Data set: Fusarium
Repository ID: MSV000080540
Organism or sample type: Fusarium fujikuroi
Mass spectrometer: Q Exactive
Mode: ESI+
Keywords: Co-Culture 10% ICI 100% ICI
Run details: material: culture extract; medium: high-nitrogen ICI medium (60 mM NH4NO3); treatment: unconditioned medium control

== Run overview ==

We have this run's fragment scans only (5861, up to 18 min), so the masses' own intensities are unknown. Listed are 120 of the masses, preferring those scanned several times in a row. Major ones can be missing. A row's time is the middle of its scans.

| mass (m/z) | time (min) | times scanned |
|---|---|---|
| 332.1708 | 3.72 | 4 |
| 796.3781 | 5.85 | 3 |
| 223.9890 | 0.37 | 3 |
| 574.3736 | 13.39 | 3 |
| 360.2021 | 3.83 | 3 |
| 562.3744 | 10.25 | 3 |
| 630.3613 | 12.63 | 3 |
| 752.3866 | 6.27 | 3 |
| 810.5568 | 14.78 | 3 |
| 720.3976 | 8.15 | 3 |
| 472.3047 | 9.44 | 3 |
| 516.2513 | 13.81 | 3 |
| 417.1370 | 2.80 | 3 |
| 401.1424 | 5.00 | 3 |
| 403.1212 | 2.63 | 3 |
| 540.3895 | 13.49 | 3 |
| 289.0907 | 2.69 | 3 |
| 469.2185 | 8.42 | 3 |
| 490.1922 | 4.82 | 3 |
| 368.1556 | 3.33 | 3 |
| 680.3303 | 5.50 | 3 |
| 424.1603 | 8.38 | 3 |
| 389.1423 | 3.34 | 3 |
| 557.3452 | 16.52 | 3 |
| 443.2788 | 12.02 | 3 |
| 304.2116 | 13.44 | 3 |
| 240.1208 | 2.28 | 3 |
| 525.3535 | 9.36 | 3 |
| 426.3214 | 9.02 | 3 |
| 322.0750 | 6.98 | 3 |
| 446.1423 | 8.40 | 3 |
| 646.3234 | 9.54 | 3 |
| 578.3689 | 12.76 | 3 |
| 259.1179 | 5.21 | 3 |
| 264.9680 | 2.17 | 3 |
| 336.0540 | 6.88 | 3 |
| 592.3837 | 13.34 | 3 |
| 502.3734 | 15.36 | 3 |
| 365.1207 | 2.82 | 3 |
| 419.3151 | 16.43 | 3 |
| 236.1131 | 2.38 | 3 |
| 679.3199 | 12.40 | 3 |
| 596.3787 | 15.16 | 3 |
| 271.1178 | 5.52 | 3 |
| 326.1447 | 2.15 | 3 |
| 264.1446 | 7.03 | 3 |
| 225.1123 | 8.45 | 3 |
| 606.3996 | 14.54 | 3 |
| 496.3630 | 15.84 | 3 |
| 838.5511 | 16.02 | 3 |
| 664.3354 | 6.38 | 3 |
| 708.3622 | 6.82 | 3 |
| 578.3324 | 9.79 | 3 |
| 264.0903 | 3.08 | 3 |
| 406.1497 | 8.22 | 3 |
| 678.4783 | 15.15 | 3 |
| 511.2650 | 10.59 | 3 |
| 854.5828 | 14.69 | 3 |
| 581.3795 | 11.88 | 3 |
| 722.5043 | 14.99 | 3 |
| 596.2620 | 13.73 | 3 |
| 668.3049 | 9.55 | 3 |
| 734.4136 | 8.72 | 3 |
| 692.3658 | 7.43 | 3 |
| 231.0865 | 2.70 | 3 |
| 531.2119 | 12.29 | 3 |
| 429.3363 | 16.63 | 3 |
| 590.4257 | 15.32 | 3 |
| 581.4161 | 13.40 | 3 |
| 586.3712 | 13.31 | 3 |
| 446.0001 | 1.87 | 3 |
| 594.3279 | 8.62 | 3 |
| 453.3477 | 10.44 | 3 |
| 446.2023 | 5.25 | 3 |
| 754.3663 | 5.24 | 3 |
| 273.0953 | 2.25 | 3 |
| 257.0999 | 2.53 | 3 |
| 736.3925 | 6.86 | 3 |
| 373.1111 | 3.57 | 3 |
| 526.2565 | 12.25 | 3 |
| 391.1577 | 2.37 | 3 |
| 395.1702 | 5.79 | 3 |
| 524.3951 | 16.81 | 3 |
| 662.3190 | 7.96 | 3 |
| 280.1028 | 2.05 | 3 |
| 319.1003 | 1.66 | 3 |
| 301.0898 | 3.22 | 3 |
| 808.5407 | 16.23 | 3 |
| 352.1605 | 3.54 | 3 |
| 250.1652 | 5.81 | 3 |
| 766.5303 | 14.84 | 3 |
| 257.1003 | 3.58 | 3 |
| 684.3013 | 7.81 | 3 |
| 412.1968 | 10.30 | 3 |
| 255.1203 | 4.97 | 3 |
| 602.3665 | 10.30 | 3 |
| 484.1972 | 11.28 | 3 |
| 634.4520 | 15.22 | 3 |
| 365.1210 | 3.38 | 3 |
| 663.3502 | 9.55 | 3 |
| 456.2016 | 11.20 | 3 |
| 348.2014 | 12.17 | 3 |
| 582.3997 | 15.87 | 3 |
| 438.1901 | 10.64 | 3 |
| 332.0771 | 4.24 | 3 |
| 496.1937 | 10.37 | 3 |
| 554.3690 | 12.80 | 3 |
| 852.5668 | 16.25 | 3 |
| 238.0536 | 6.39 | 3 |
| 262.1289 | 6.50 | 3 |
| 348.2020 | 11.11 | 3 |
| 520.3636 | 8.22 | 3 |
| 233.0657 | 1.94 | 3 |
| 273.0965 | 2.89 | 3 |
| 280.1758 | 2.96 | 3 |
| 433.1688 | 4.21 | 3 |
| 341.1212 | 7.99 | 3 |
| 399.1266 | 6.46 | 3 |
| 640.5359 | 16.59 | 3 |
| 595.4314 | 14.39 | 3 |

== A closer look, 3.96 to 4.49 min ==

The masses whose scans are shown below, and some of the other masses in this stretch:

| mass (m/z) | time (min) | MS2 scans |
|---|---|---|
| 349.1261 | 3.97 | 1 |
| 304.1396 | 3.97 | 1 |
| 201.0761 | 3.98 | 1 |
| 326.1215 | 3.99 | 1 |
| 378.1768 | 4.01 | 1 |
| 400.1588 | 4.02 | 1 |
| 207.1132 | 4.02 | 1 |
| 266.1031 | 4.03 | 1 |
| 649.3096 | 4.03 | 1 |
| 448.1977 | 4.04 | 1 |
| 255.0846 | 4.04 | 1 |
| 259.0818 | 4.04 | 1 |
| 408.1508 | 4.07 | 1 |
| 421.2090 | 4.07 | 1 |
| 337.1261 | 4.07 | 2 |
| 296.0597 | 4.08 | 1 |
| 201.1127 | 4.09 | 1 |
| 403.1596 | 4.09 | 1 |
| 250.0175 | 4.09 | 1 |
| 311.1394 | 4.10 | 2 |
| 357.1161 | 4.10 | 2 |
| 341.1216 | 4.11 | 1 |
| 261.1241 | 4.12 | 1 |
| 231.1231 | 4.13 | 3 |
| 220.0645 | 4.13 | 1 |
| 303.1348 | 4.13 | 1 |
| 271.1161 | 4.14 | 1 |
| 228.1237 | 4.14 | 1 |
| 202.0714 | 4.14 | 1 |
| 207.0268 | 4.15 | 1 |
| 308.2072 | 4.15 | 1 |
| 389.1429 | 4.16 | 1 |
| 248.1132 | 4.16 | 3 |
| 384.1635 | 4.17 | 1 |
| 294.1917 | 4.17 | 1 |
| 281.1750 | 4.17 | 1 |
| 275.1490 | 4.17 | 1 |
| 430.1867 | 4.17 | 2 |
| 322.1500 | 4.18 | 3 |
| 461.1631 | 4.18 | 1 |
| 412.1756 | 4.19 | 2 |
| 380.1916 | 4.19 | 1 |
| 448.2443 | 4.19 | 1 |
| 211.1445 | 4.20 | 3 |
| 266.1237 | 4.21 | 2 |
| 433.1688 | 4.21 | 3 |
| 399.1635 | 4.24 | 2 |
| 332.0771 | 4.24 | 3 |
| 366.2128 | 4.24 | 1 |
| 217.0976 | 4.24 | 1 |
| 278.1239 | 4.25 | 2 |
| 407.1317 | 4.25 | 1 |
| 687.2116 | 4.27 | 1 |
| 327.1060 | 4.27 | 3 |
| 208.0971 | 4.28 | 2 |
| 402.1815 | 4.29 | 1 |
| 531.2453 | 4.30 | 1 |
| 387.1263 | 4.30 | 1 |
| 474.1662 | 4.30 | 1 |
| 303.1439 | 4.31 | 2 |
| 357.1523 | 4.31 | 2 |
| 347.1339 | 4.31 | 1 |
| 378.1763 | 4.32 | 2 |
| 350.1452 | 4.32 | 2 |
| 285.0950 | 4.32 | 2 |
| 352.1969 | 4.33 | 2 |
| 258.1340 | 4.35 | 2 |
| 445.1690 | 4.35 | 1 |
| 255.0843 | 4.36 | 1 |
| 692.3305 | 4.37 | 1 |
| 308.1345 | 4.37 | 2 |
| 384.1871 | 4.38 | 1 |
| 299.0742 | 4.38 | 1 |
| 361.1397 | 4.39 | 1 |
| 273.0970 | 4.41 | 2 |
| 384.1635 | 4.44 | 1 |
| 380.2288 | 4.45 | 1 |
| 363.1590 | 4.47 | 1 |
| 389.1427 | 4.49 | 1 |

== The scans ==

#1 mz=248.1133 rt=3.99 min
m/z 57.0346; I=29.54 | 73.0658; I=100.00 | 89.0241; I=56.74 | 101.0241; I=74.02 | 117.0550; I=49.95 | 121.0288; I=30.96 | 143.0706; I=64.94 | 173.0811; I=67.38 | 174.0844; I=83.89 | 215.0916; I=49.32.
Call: Tentative composition C10H18NO6+. Another ion of the same compound would help confirm this.
Fragment ions: 173.0811 C8H13O4+ loss of C2H5NO2; 121.0288 C7H5O2+; 117.0550 C5H9O3+; 101.0241 C4H5O3+; 89.0241 C3H5O3+; 73.0658 C4H9O+; 57.0346 C3H5O+

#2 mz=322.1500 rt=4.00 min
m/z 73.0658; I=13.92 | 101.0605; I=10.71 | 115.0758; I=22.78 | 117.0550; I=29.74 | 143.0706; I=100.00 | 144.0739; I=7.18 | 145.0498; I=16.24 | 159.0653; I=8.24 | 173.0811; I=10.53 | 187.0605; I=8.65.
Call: Tentative composition C13H24NO8+.
Fragment ions: 187.0605 C8H11O5+; 173.0811 C8H13O4+; 159.0653 C7H11O4+; 145.0498 C6H9O4+; 117.0550 C5H9O3+; 115.0758 C6H11O2+; 101.0605 C5H9O2+; 73.0658 C4H9O+

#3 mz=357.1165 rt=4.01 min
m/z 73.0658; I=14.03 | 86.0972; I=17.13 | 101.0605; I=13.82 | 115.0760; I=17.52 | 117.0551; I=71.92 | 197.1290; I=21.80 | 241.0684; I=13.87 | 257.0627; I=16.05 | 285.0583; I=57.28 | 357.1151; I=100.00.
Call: Small ions: 117.0551 C5H9O3+, 115.0760 C6H11O2+, 101.0605 C5H9O2+, 86.0972 C5H12N+.

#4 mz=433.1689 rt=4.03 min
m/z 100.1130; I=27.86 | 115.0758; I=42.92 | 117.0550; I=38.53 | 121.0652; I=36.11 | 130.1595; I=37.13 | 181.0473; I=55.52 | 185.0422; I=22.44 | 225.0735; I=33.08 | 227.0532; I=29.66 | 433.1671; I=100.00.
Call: Small ions: 130.1595 C8H20N+, 121.0652 C8H9O+, 117.0550 C5H9O3+, 115.0758 C6H11O2+, 100.1130 C6H14N+.

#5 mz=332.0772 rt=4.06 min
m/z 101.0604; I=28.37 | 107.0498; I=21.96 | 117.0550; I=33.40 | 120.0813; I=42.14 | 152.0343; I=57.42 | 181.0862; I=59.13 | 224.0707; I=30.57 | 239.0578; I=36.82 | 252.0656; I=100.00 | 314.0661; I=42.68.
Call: Tentative formulas, best first: C16H14NO7+ 0.89. Top candidate: [M+H]+ of C16H13NO7. Under C16H14NO7+: assigned ions: 314.0661 C16H12NO6+, 252.0656 C15H10NO3+, 224.0707 C14H10NO2+, 152.0343 C7H6NO3+, 120.0813 C8H10N+, 107.0498 C7H7O+.

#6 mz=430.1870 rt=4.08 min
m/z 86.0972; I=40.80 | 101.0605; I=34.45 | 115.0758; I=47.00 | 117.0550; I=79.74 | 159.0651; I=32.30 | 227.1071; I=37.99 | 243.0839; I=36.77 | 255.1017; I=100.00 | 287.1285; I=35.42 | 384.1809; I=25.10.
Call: Likely formula C23H27NO7 ([M+H]+, ion C23H28NO7+). A better scan would help confirm this.
Fragment ions: 384.1809 C22H26NO5+ loss of CH2O2; 287.1285 C17H19O4+; 255.1017 C16H15O3+; 227.1071 C15H15O2+; 159.0651 C7H11O4+; 117.0550 C5H9O3+; 115.0758 C6H11O2+; 101.0605 C5H9O2+; 86.0972 C5H12N+

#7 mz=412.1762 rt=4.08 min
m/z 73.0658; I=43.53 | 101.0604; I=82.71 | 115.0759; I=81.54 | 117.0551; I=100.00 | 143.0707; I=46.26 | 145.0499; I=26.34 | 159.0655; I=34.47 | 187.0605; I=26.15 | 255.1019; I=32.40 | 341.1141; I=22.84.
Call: Small ions: 117.0551 C5H9O3+, 115.0759 C6H11O2+, 101.0604 C5H9O2+. Tentative formulas, best first: C23H26NO6+ 0.32.

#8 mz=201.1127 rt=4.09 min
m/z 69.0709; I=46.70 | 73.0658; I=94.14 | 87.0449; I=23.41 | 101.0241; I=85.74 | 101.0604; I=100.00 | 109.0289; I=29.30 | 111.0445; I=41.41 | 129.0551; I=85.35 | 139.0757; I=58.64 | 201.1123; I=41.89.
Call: Composition C10H17O4+; not identified further.
Fragment ions: 201.1123 C10H17O4+ (precursor); 139.0757 C8H11O2+ loss of C2H6O2; 129.0551 C6H9O3+ loss of C4H8O; 111.0445 C6H7O2+ loss of C4H10O2; 109.0289 C6H5O2+; 101.0604 C5H9O2+; 101.0241 C4H5O3+; 87.0449 C4H7O2+; 73.0658 C4H9O+; 69.0709 C5H9+

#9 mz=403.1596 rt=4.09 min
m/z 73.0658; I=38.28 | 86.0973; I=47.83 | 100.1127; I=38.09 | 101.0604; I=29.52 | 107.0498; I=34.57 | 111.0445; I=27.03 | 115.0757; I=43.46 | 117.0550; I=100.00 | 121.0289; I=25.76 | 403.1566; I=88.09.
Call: Small ions: 117.0550 C5H9O3+, 115.0757 C6H11O2+, 111.0445 C6H7O2+, 107.0498 C7H7O+, 101.0604 C5H9O2+, 100.1127 C6H14N+, 86.0973 C5H12N+.

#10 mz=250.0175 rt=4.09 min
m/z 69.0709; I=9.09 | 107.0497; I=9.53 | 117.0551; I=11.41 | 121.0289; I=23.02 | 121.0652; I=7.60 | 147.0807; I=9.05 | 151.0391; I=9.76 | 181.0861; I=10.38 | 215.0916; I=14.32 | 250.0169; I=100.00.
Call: Small ions: 107.0497 C7H7O+.

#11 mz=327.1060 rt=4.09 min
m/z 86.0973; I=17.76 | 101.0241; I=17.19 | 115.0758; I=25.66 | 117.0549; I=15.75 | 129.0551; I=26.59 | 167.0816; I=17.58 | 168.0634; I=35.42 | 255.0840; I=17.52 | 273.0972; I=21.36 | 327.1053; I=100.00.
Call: Small ions: 129.0551 C6H9O3+, 117.0549 C5H9O3+, 115.0758 C6H11O2+, 101.0241 C4H5O3+, 86.0973 C5H12N+.

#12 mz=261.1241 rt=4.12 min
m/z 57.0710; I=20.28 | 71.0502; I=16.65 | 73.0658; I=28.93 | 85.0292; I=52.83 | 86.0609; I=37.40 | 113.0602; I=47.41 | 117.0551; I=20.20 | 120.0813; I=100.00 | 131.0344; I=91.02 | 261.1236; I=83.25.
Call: Likely formula C14H16N2O3 ([M+H]+, ion C14H17N2O3+). A better scan would help confirm this.
Candidates for C14H16N2O3 [M+H]+, with the chance of each: cyclo(Phe-4-Hyp), O=C1C(Cc2ccccc2)N=C(O)C2CC(O)CN12 (0.13); cyclo(-L-Phe-D-6-Hyp), O=C1C(Cc2ccccc2)N=C(O)C2(O)CCCN12 (0.09); not listed (0.78)
Fragment ions: 261.1236 C14H17N2O3+ (precursor); 120.0813 C8H10N+; 117.0551 C5H9O3+; 113.0602 C6H9O2+; 86.0609 C4H8NO+; 85.0292 C4H5O2+; 73.0658 C4H9O+; 71.0502 C4H7O+; 57.0710 C4H9+

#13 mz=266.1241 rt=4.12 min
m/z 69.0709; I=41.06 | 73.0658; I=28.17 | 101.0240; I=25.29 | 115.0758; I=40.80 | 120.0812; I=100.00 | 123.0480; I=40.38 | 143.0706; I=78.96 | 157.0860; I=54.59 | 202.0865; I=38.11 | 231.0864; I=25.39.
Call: Small ions: 115.0758 C6H11O2+, 101.0240 C4H5O3+, 73.0658 C4H9O+. Tentative formulas, best first: C10H20NO7+ 0.10.

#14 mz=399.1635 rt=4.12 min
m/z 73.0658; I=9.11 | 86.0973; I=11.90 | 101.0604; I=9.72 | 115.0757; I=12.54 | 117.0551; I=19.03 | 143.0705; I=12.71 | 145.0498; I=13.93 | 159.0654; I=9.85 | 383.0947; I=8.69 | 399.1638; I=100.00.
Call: Small ions: 117.0551 C5H9O3+, 115.0757 C6H11O2+, 101.0604 C5H9O2+, 86.0973 C5H12N+, 73.0658 C4H9O+.

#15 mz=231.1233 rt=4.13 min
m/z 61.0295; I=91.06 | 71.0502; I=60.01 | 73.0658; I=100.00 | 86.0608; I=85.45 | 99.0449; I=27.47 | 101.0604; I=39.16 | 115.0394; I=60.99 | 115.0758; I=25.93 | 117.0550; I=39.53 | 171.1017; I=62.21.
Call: Precursor loses C2H4O2 to 171.1017. Small ions: 117.0550 C5H9O3+, 115.0758 C6H11O2+, 115.0394 C5H7O3+, 101.0604 C5H9O2+, 99.0449 C5H7O2+, 86.0608 C4H8NO+.

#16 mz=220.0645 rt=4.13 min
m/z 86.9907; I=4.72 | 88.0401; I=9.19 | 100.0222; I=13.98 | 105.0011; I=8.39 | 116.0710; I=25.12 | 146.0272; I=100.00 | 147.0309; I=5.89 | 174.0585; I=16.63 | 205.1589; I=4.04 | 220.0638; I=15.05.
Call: [M+H]+ of C8H13NO4S; best candidate, uncertain: CCOC(=O)C1(C)NC(C(=O)O)CS1. Class: Carboxylic acids and derivatives.
Candidates for C8H13NO4S [M+H]+, with the chance of each: CCOC(=O)C1(C)NC(C(=O)O)CS1 (0.57); not listed (0.43)
Fragment ions: 220.0638 C8H14NO4S+ (precursor); 174.0585 C7H12NO2S+ loss of CH2O2; 146.0272 C5H8NO2S+ loss of C3H6O2; 116.0710 C5H10NO2+; 105.0011 C3H5O2S+; 100.0222 C4H6NS+; 88.0401 C3H6NO2+; 86.9907 C3H3OS+

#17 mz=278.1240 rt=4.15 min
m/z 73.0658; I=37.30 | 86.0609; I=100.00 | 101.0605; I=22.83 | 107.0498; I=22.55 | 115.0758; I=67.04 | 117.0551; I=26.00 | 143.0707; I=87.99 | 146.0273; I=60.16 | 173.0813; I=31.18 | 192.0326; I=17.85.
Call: Tentative composition C12H24NO2S2+. This spectrum alone may not be enough to confirm it.
Candidates for C12H23NO2S2 [M+H]+, with the chance of each: CCCCN(CCCC)C(=S)SCCC(=O)O (in silico) (0.11); not listed (0.89)
Fragment ions: 146.0273 C5H8NO2S+; 115.0758 C6H11O2+; 107.0498 C7H7O+; 101.0605 C5H9O2+; 86.0609 C4H8NO+; 73.0658 C4H9O+

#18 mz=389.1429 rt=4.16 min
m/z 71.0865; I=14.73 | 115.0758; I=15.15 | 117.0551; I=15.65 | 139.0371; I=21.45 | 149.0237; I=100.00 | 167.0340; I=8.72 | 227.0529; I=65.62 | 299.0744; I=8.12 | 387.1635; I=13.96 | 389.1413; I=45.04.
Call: Small ions: 117.0551 C5H9O3+, 115.0758 C6H11O2+. Tentative formulas, best first: C15H26NaO10+ 0.12.

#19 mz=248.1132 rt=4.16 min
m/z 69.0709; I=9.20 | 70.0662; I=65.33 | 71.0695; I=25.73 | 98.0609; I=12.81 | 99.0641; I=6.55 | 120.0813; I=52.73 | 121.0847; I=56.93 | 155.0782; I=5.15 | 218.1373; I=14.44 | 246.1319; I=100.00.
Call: Small ions: 98.0609 C5H8NO+.

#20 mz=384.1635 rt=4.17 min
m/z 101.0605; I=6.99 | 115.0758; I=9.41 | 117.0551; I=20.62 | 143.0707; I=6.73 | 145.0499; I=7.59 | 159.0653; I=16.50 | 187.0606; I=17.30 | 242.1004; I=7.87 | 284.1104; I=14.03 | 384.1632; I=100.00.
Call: Small ions: 117.0551 C5H9O3+, 115.0758 C6H11O2+, 101.0605 C5H9O2+.

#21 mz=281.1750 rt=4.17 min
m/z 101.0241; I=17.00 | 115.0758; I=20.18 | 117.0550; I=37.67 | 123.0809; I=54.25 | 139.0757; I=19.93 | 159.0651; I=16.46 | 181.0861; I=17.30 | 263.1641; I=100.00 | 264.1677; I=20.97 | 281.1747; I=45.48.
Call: Tentative composition C16H25O4+.
Fragment ions: 281.1747 C16H25O4+ (precursor); 263.1641 C16H23O3+ loss of H2O; 181.0861 C10H13O3+; 159.0651 C7H11O4+; 139.0757 C8H11O2+; 123.0809 C8H11O+; 117.0550 C5H9O3+; 115.0758 C6H11O2+; 101.0241 C4H5O3+

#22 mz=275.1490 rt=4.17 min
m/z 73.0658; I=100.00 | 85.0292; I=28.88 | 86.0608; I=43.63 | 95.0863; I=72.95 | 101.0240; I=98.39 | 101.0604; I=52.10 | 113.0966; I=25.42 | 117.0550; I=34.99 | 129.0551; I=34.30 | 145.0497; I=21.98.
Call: Precursor loses C6H10O5 to 113.0966, C6H12O6 to 95.0863. Small ions: 129.0551 C6H9O3+, 117.0550 C5H9O3+, 113.0966 C7H13O+, 101.0604 C5H9O2+, 101.0240 C4H5O3+, 95.0863 C7H11+, 86.0608 C4H8NO+, 85.0292 C4H5O2+, 73.0658 C4H9O+.

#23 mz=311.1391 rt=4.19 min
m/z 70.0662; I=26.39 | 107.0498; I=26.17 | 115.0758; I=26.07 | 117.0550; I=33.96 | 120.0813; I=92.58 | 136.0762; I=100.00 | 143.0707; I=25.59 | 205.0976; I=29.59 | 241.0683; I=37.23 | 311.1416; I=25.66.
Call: Tentative composition C18H19N2O3+.
Candidates for C18H18N2O3 [M+H]+, with the chance of each: cyclo(L-Tyr-Phe), O=C1NC(Cc2ccc(O)cc2)C(=O)NC1Cc1ccccc1 (0.37); not listed (0.63)
Fragment ions: 311.1416 C18H19N2O3+ (precursor); 205.0976 C11H13N2O2+; 136.0762 C8H10NO+; 120.0813 C8H10N+; 117.0550 C5H9O3+; 115.0758 C6H11O2+; 107.0498 C7H7O+; 70.0662 C4H8N+

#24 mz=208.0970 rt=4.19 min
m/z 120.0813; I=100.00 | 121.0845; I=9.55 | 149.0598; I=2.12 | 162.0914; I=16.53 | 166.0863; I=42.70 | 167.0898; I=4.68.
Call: Level 2: N-acetylphenylalanine | C11H13NO3 | [M+H]+ | CC(=O)NC(Cc1ccccc1)C(=O)O. Belongs to Organic acids and derivatives > Carboxylic acids and derivatives.
Fragment ions: 166.0863 C9H12NO2+ loss of C2H2O; 162.0914 C10H12NO+ loss of CH2O2; 149.0598 C9H9O2+ (piece *C(Cc1ccccc1)C(=O)O); 120.0813 C8H10N+ phenylalanine immonium

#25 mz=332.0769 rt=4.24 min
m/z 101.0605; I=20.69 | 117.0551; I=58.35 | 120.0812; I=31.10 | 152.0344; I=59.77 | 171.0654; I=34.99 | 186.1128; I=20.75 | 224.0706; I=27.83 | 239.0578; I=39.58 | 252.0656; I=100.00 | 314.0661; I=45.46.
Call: Ion C16H14NO7+; neutral C16H13NO7, RDBE 11; structure open.
Fragment ions: 314.0661 C16H12NO6+ loss of H2O; 252.0656 C15H10NO3+ loss of CH4O4; 239.0578 C14H9NO3+•; 224.0706 C14H10NO2+; 152.0344 C7H6NO3+; 120.0812 C8H10N+

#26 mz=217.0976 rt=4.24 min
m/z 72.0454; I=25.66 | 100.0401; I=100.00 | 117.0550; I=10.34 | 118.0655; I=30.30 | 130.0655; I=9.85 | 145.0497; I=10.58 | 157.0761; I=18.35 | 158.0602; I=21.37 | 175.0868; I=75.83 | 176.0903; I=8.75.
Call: Composition C12H13N2O2+; not identified further. Class: Indoles and derivatives.
Fragment ions: 175.0868 C10H11N2O+ loss of C2H2O; 158.0602 C10H8NO+ loss of C2H5NO; 157.0761 C10H9N2+ loss of C2H4O2; 130.0655 C9H8N+ loss of C3H5NO2; 118.0655 C8H8N+ loss of C4H5NO2; 100.0401 C4H6NO2+; 72.0454 C3H6NO+

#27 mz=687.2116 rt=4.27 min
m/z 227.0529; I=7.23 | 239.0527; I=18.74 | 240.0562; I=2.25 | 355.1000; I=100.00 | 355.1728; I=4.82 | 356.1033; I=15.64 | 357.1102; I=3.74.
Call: Tentative formulas, best first: C28H40NaO18+ 0.36.

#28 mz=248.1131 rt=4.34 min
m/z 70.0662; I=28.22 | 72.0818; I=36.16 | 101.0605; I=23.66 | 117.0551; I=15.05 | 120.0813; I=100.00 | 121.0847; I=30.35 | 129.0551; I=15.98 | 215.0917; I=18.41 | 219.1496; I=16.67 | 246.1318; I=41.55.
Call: Precursor loses C6H8O6 to 72.0818. Small ions: 129.0551 C6H9O3+, 117.0551 C5H9O3+, 101.0605 C5H9O2+.

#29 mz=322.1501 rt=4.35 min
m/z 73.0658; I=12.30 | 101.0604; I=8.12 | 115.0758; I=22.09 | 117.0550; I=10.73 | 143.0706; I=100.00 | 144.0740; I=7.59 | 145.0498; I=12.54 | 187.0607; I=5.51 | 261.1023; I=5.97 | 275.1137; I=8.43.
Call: Tentative composition C13H24NO8+.
Fragment ions: 275.1137 C12H19O7+ loss of CH5NO; 187.0607 C8H11O5+; 145.0498 C6H9O4+; 117.0550 C5H9O3+; 115.0758 C6H11O2+; 101.0604 C5H9O2+; 73.0658 C4H9O+

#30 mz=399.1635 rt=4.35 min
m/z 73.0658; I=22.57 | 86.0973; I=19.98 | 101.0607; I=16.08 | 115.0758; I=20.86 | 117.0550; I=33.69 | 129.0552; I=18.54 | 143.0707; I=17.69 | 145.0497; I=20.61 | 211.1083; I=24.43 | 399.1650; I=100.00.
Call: Small ions: 129.0552 C6H9O3+, 117.0550 C5H9O3+, 115.0758 C6H11O2+, 101.0607 C5H9O2+, 86.0973 C5H12N+.

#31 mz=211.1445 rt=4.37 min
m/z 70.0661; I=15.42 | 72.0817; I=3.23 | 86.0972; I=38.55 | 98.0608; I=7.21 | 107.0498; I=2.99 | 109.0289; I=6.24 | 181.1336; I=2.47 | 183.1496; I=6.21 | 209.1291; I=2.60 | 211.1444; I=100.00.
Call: Likely formula C11H18N2O2 ([M+H]+, ion C11H19N2O2+). Class: Carboxylic acids and derivatives.
Candidates for C11H18N2O2 [M+H]+, with the chance of each: Cyclo(proline-leucine), CC(C)CC1NC(=O)C2CCCN2C1=O (0.45); CC(C)C1CC(=O)N2CCCC2C(=O)N1 (0.04); not listed (0.51)
Fragment ions: 211.1444 C11H19N2O2+ (precursor); 183.1496 C10H19N2O+ loss of CO; 181.1336 C10H17N2O+ loss of CH2O; 109.0289 C6H5O2+; 107.0498 C7H7O+; 98.0608 C5H8NO+; 86.0972 C5H12N+; 72.0817 C4H10N+; 70.0661 C4H8N+

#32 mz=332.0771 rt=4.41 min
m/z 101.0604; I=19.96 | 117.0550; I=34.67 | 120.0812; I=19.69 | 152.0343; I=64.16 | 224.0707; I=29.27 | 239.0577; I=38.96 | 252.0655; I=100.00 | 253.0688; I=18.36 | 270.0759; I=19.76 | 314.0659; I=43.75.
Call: Formula C16H13NO7 ([M+H]+), rings plus double bonds: 11. No structure assigned.
Fragment ions: 314.0659 C16H12NO6+ loss of H2O; 270.0759 C15H12NO4+ loss of CH2O3; 252.0655 C15H10NO3+ loss of CH4O4; 239.0577 C14H9NO3+•; 224.0707 C14H10NO2+; 152.0343 C7H6NO3+; 120.0812 C8H10N+

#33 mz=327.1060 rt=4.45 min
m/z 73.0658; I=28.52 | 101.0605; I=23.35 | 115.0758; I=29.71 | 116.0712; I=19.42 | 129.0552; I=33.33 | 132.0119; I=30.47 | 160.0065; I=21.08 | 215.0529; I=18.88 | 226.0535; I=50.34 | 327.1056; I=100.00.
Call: Small ions: 129.0552 C6H9O3+, 116.0712 C5H10NO2+, 115.0758 C6H11O2+, 101.0605 C5H9O2+.

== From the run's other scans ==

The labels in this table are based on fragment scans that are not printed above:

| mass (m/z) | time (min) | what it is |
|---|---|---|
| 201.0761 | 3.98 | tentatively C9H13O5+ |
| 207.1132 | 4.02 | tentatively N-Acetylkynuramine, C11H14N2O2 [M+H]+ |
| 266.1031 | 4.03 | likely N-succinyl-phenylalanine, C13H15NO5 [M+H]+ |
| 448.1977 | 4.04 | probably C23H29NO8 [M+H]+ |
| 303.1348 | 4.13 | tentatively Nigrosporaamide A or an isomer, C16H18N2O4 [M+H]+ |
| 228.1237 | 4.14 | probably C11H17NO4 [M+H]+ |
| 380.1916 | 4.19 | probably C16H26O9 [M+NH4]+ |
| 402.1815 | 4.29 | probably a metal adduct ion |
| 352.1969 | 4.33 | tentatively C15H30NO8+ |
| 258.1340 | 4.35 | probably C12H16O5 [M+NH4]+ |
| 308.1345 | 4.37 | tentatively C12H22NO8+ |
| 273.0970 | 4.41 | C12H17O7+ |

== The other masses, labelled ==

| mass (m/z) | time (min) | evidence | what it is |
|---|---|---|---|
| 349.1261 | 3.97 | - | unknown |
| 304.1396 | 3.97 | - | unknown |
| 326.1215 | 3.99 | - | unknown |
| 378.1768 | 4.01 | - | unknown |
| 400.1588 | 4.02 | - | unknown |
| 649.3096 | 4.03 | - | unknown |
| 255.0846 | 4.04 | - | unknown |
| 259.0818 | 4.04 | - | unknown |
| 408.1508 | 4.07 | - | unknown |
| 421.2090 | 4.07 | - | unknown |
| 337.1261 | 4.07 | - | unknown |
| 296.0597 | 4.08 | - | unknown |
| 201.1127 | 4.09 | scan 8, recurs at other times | C10H17O4+ (perhaps background, or a peak's tail) |
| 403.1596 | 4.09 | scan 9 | unknown |
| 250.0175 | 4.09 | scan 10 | unknown |
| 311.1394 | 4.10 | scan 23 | tentatively C18H19N2O3+ |
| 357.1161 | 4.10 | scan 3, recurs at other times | unknown (perhaps background, or a peak's tail) |
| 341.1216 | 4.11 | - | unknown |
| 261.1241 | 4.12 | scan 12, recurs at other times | probably C14H16N2O3 [M+H]+ (perhaps background, or a peak's tail) |
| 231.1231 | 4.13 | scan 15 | unknown |
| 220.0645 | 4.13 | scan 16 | tentatively CCOC(=O)C1(C)NC(C(=O)O)CS1, C8H13NO4S [M+H]+ |
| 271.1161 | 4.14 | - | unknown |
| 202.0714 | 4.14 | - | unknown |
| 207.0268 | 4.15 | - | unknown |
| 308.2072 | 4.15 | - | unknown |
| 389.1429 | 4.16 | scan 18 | unknown |
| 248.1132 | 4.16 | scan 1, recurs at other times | tentatively C10H18NO6+ (perhaps background, or a peak's tail) |
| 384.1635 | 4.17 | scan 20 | unknown |
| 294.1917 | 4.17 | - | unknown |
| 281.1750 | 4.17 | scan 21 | tentatively C16H25O4+ |
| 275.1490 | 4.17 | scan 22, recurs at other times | unknown (perhaps background, or a peak's tail) |
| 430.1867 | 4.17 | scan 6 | probably C23H27NO7 [M+H]+ |
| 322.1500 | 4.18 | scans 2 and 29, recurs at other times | tentatively C13H24NO8+ (perhaps background, or a peak's tail) |
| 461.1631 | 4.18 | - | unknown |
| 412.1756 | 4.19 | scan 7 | unknown |
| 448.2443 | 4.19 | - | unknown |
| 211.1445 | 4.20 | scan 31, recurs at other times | probably C11H18N2O2 [M+H]+ (perhaps background, or a peak's tail) |
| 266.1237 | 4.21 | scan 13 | unknown |
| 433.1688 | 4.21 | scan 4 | unknown |
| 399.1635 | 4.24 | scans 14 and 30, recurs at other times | unknown (perhaps background, or a peak's tail) |
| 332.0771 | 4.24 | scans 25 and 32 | probably C16H13NO7 [M+H]+ |
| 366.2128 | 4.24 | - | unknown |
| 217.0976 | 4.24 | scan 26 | C12H13N2O2+ |
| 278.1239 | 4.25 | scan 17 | tentatively C12H24NO2S2+ |
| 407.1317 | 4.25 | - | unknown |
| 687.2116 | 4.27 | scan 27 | unknown |
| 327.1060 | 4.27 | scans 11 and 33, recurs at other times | unknown (perhaps background, or a peak's tail) |
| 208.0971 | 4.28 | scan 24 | putatively N-acetylphenylalanine, C11H13NO3 [M+H]+ |
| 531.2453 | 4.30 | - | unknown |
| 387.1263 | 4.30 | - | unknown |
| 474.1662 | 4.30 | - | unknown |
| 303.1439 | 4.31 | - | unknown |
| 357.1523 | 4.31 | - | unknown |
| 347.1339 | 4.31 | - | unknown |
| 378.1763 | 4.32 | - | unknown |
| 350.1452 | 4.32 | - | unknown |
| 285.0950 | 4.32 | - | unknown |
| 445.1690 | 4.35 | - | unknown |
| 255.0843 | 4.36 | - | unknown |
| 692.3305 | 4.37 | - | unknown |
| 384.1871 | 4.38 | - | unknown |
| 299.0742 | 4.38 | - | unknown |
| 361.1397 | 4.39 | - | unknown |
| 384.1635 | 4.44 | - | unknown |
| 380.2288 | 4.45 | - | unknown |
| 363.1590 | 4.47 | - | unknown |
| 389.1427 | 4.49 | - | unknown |